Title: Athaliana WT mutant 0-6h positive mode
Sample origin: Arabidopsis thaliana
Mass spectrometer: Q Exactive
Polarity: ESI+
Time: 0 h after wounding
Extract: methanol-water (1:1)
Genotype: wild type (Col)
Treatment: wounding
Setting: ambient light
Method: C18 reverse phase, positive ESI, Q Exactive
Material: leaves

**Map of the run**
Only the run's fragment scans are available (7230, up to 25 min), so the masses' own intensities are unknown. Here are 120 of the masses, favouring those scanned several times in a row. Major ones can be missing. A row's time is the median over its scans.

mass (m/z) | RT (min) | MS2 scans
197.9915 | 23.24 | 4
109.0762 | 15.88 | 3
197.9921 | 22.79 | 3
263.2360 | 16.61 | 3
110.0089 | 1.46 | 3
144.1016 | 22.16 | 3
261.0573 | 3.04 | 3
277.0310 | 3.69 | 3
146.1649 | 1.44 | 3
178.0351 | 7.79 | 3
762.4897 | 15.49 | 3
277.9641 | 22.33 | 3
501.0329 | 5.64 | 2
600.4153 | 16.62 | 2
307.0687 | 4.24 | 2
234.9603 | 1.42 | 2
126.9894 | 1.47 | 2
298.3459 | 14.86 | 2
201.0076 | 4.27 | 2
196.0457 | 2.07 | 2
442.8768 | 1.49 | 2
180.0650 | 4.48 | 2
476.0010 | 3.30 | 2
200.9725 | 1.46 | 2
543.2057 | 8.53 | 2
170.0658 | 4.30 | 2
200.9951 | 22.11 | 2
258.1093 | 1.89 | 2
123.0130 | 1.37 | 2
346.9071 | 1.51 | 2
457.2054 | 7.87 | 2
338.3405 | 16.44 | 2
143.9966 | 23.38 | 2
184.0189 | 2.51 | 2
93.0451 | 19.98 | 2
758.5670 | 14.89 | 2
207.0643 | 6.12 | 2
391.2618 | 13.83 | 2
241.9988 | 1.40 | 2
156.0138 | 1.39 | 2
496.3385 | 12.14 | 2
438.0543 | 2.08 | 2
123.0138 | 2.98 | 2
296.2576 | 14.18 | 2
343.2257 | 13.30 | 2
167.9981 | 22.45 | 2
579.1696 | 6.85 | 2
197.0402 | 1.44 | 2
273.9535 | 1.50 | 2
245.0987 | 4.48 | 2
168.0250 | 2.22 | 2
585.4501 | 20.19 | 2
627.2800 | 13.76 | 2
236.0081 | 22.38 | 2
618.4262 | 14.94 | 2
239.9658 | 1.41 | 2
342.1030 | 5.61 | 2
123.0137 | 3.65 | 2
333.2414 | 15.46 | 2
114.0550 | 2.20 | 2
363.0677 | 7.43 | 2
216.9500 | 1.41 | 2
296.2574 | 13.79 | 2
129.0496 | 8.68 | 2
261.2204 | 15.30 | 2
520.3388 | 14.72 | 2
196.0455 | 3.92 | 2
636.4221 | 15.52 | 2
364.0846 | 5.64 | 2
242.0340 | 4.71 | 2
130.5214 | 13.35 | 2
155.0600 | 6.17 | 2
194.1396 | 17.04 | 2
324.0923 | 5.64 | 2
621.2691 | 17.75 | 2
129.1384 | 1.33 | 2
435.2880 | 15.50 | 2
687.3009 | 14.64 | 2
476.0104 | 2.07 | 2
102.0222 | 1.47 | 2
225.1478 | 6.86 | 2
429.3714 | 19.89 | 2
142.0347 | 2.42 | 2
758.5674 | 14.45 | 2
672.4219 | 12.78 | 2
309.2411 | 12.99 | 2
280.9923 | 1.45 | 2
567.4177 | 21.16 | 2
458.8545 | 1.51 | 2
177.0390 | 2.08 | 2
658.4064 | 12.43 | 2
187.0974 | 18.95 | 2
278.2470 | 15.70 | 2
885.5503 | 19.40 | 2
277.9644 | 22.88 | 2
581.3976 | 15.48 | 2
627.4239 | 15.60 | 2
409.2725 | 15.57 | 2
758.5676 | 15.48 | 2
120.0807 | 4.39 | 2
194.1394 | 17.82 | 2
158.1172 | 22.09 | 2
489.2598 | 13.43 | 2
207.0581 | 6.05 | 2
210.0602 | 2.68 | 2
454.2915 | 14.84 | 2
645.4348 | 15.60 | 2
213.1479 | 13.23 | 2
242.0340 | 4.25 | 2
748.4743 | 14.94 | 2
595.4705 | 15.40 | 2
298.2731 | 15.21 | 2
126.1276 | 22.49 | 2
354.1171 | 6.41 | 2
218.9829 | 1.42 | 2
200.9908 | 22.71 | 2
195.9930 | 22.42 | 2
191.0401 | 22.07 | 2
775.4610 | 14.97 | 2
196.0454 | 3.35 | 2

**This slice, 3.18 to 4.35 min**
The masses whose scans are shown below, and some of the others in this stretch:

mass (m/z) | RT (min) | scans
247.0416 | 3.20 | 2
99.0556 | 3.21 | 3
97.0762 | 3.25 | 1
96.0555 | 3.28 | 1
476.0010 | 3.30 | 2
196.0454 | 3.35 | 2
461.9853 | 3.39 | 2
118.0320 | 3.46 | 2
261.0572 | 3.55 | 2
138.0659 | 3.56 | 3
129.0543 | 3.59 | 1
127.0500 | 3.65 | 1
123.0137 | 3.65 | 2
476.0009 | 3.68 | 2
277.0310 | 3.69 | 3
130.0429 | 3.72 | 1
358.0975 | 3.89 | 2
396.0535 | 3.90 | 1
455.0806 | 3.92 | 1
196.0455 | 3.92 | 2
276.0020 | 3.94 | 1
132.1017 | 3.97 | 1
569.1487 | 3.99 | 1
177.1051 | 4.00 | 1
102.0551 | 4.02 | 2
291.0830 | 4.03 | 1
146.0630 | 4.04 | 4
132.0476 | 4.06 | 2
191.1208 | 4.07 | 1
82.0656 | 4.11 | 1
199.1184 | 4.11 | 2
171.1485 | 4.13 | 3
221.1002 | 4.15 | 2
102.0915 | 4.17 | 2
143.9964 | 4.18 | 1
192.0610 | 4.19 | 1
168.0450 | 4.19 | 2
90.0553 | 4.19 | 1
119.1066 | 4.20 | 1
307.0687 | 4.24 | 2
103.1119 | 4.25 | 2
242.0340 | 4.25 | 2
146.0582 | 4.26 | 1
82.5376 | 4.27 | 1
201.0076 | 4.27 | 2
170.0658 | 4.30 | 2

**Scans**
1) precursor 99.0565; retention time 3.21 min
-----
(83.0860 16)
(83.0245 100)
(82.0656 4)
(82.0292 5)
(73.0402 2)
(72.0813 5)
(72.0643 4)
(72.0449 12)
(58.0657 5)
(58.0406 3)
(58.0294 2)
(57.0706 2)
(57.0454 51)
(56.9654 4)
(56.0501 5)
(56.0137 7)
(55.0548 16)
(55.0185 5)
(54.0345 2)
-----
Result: Losses from the precursor: HCN to 72.0449, C2H2O to 57.0454. Small ions: 83.0245 C3H3N2O+, 82.0292 C4H4NO+, 72.0449 C3H6NO+, 57.0454 C2H5N2+, 56.0137 C2H2NO+, 55.0548 C4H7+, 55.0185 C3H3O+. No formula scored well. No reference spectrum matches.

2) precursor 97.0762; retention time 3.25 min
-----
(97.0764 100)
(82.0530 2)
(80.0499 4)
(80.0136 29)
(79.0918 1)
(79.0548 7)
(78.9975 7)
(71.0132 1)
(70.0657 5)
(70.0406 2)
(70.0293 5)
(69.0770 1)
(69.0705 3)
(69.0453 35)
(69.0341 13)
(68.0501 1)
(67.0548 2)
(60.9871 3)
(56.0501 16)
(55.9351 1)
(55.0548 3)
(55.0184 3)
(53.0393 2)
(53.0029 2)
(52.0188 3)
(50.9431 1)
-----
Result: Best ion formula, uncertain: C5H9N2+.

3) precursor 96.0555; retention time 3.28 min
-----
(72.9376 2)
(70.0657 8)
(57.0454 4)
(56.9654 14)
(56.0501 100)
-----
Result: Best ion formula, uncertain: C4H6N3+. Another ion of the same compound would help confirm this.
Peak assignments:
- 57.0454 C2H5N2+ loss of C2HN
- 56.0501 C3H6N+ loss of CN2

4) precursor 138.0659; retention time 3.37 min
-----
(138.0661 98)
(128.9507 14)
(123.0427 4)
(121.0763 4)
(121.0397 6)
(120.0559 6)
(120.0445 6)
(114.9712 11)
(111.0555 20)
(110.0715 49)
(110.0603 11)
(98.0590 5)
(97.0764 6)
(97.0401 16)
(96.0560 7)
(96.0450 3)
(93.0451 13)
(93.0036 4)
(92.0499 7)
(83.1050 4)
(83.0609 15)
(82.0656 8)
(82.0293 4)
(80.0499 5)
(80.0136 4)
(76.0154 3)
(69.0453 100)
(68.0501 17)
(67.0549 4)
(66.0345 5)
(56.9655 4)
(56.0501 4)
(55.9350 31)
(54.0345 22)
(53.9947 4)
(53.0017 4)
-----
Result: The ion is C6H8N3O+. This scan alone may not settle the call.
Peak assignments:
- 138.0661 precursor
- 121.0397 C6H5N2O+ loss of NH3
- 120.0559 C6H6N3+ loss of H2O
- 111.0555 C5H7N2O+ loss of HCN
- 110.0715 C5H8N3+ loss of CO
- 97.0401 C4H5N2O+ loss of C2H3N
- 96.0560 C4H6N3+ loss of C2H2O
- 93.0451 C5H5N2+ loss of CH3NO
- 83.0609 C4H7N2+ loss of C2HNO
- 82.0656 C5H8N+ loss of CN2O
- 82.0293 C4H4NO+ loss of C2H4N2
- 80.0499 C5H6N+ loss of CH2N2O
- 69.0453 C3H5N2+ loss of C3H3NO
- 68.0501 C4H6N+ loss of C2H2N2O
- 66.0345 C4H4N+ loss of C2H4N2O
- 56.0501 C3H6N+ loss of C3H2N2O
- 54.0345 C3H4N+ loss of C3H4N2O

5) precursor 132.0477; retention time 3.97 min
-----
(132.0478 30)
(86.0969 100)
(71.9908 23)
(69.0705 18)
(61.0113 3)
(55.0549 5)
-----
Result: Best ion formula, uncertain: C5H10NOS+. This scan alone may not settle the call. Much of the strong signal is not assigned to this ion.

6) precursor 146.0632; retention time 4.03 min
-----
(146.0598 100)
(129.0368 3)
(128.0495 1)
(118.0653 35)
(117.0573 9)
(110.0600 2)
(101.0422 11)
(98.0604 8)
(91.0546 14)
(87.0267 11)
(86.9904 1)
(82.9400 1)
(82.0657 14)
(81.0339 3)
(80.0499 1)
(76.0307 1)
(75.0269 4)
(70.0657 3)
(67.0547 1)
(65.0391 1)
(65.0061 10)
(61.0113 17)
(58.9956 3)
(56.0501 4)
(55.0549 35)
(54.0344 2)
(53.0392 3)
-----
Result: Losses from the precursor: CH3NO to 101.0422, CH4S to 98.0604. Small ions: 98.0604 C5H8NO+, 82.0657 C5H8N+, 70.0657 C4H8N+, 56.0501 C3H6N+, 55.0549 C4H7+, 54.0344 C3H4N+, 53.0392 C4H5+. No formula scored well. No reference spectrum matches.

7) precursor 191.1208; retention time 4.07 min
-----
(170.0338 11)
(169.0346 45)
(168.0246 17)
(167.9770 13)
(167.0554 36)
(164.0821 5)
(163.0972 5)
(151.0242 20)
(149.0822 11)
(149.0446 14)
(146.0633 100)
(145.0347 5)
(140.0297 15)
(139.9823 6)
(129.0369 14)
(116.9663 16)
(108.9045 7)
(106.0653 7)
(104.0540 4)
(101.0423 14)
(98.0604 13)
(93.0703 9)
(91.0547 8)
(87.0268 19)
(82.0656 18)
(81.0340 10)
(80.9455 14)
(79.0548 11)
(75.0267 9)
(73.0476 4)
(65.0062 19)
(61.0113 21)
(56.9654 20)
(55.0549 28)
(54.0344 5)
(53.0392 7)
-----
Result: Losses from the precursor: C2H7N to 146.0633. Small ions: 55.0549 C4H7+. No formula scored well. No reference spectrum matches.

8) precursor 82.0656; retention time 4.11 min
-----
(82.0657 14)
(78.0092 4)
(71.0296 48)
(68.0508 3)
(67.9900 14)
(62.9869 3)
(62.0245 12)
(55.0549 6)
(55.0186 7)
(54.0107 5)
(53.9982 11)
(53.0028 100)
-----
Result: Small ions: 55.0549 C4H7+. No formula scored well. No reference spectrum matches.

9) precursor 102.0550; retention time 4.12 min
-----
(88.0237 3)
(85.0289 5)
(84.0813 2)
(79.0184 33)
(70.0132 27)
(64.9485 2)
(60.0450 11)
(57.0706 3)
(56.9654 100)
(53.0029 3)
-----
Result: Best ion formula, uncertain: C4H8NO2+. Much of the strong signal is not assigned to this ion.

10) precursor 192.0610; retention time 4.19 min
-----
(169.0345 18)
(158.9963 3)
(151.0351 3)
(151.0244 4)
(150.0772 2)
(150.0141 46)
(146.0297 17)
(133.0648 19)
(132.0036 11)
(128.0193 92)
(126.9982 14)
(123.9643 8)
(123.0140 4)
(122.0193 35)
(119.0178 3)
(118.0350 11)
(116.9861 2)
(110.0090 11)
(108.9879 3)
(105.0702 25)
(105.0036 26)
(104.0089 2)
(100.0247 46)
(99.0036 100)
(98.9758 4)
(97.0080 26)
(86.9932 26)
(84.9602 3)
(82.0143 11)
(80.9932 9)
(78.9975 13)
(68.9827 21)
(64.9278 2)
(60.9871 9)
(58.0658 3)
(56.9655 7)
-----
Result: Losses from the precursor: C3H6 to 150.0141. Small ions: 105.0702 C8H9+. No formula scored well. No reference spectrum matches.

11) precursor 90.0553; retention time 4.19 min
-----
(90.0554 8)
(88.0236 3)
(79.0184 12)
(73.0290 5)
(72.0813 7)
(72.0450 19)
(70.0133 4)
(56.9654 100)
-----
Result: C3H8NO2+; most likely C3H7NO2 as [M+H]+. No structure assigned. Much of the strong signal is not assigned to this ion.

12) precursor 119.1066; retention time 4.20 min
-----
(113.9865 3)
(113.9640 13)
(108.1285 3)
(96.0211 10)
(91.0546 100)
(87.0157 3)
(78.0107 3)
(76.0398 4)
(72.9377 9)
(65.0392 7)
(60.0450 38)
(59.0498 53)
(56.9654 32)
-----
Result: Best ion formula, uncertain: C6H15O2+. Much of the strong signal is not assigned to this ion.

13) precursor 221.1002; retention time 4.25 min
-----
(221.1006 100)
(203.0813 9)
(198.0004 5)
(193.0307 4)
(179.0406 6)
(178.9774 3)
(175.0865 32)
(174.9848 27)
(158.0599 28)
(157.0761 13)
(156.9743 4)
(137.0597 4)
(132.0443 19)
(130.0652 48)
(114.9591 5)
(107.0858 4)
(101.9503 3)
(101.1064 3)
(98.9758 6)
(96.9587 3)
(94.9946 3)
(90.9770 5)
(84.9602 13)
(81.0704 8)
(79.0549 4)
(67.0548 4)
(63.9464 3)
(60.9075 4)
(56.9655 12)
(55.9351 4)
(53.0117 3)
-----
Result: The ion is C8H14N4NaO2+. Another ion of the same compound would help confirm this. Much of the strong signal is not assigned to this ion.

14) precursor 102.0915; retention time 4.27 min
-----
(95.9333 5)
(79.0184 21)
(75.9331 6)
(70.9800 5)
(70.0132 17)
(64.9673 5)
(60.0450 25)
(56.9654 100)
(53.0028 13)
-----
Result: Best ion formula, uncertain: C5H12NO+. Another ion of the same compound would help confirm this. Much of the strong signal is not assigned to this ion.

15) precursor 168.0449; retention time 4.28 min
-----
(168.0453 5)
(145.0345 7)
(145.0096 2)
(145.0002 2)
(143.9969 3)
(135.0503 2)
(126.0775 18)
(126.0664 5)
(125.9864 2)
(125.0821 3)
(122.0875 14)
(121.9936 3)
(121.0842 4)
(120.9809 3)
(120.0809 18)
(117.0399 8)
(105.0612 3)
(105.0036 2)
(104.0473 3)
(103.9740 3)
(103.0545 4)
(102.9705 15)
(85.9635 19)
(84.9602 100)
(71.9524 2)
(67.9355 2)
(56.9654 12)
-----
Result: C6H11NNaOS+; most likely C6H11NOS as [M+Na]+. No structure assigned. Another ion of the same compound would help confirm this.

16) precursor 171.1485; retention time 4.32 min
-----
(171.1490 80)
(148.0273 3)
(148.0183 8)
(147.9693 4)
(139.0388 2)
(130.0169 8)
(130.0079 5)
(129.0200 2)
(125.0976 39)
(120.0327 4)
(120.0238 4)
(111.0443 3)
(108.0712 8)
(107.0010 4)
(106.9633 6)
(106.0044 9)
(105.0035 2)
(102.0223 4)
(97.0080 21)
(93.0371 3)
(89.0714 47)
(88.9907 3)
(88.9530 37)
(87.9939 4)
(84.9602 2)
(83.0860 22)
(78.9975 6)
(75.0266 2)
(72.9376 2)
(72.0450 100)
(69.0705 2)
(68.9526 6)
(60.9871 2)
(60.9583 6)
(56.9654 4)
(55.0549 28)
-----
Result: [M+H]+ of C9H18N2O; a weak lead is 3-Cyclohexyl-1,1-dimethylurea, CN(C)C(=O)NC1CCCCC1 or something close to it.
Peak assignments:
- 171.1490 precursor
- 89.0714 C3H9N2O+ loss of C6H10
- 83.0860 C6H11+ loss of C3H8N2O
- 72.0450 C3H6NO+ loss of C6H13N
- 55.0549 C4H7+
Candidates for C9H18N2O [M+H]+, with the chance of each:
- 3-Cyclohexyl-1,1-dimethylurea, CN(C)C(=O)NC1CCCCC1 0.25
- other 0.75

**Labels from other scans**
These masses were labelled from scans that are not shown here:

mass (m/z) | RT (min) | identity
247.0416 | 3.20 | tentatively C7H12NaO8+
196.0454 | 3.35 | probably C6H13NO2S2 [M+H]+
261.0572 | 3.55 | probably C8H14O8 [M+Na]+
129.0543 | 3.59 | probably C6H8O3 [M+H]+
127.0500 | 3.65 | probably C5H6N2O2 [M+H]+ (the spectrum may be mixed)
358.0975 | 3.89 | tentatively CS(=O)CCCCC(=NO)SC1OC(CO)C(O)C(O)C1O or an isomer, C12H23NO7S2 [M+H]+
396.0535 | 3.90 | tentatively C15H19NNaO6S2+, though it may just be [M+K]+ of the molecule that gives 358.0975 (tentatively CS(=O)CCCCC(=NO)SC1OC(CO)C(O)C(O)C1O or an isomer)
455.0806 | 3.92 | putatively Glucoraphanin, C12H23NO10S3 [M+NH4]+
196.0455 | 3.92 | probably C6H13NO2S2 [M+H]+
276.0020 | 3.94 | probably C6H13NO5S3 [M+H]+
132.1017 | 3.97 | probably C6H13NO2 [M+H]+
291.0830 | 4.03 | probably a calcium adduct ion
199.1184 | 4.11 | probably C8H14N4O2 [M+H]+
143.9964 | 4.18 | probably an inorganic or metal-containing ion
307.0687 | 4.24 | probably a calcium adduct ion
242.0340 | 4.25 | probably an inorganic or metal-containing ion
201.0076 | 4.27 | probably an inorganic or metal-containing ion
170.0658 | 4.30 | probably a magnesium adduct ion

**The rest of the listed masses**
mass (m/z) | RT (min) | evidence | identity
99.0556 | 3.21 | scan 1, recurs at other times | not assigned (perhaps background, or a peak's tail)
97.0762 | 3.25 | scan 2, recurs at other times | tentatively C5H9N2+ (perhaps background, or a peak's tail)
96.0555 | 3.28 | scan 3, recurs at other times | tentatively C4H6N3+ (perhaps background, or a peak's tail)
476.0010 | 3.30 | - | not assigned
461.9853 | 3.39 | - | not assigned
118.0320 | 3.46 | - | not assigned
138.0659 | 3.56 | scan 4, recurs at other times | probably C6H8N3O+ (perhaps background, or a peak's tail)
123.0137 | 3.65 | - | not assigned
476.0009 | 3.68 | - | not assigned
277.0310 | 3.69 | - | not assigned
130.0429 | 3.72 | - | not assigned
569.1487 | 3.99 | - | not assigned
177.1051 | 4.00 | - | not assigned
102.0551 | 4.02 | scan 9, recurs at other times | tentatively C4H8NO2+ (the spectrum may be mixed) (perhaps background, or a peak's tail)
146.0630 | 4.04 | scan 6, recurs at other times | not assigned (perhaps background, or a peak's tail)
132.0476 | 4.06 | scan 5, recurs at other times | tentatively C5H10NOS+ (the spectrum may be mixed) (perhaps background, or a peak's tail)
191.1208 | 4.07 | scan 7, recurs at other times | not assigned (perhaps background, or a peak's tail)
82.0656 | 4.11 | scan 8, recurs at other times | not assigned (perhaps background, or a peak's tail)
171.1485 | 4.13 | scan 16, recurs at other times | tentatively 3-Cyclohexyl-1,1-dimethylurea or an isomer, C9H18N2O [M+H]+ (perhaps background, or a peak's tail)
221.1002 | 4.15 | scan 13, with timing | probably [M+Na]+ of the molecule that gives 199.1184 (C8H14N4O2)
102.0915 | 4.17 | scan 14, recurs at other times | tentatively C5H12NO+ (the spectrum may be mixed) (perhaps background, or a peak's tail)
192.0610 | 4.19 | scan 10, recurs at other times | not assigned (perhaps background, or a peak's tail)
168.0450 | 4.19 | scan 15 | probably C6H11NOS [M+Na]+
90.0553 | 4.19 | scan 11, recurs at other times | probably C3H7NO2 [M+H]+ (the spectrum may be mixed) (perhaps background, or a peak's tail)
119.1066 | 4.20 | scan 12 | tentatively C6H15O2+ (the spectrum may be mixed)
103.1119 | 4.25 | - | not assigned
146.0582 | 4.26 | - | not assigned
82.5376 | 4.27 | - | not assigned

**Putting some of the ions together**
- At 4.11 min, 2 masses probably come from one molecule, C8H14N4O2: 199.1184 [M+H]+ and 221.1002 [M+Na]+.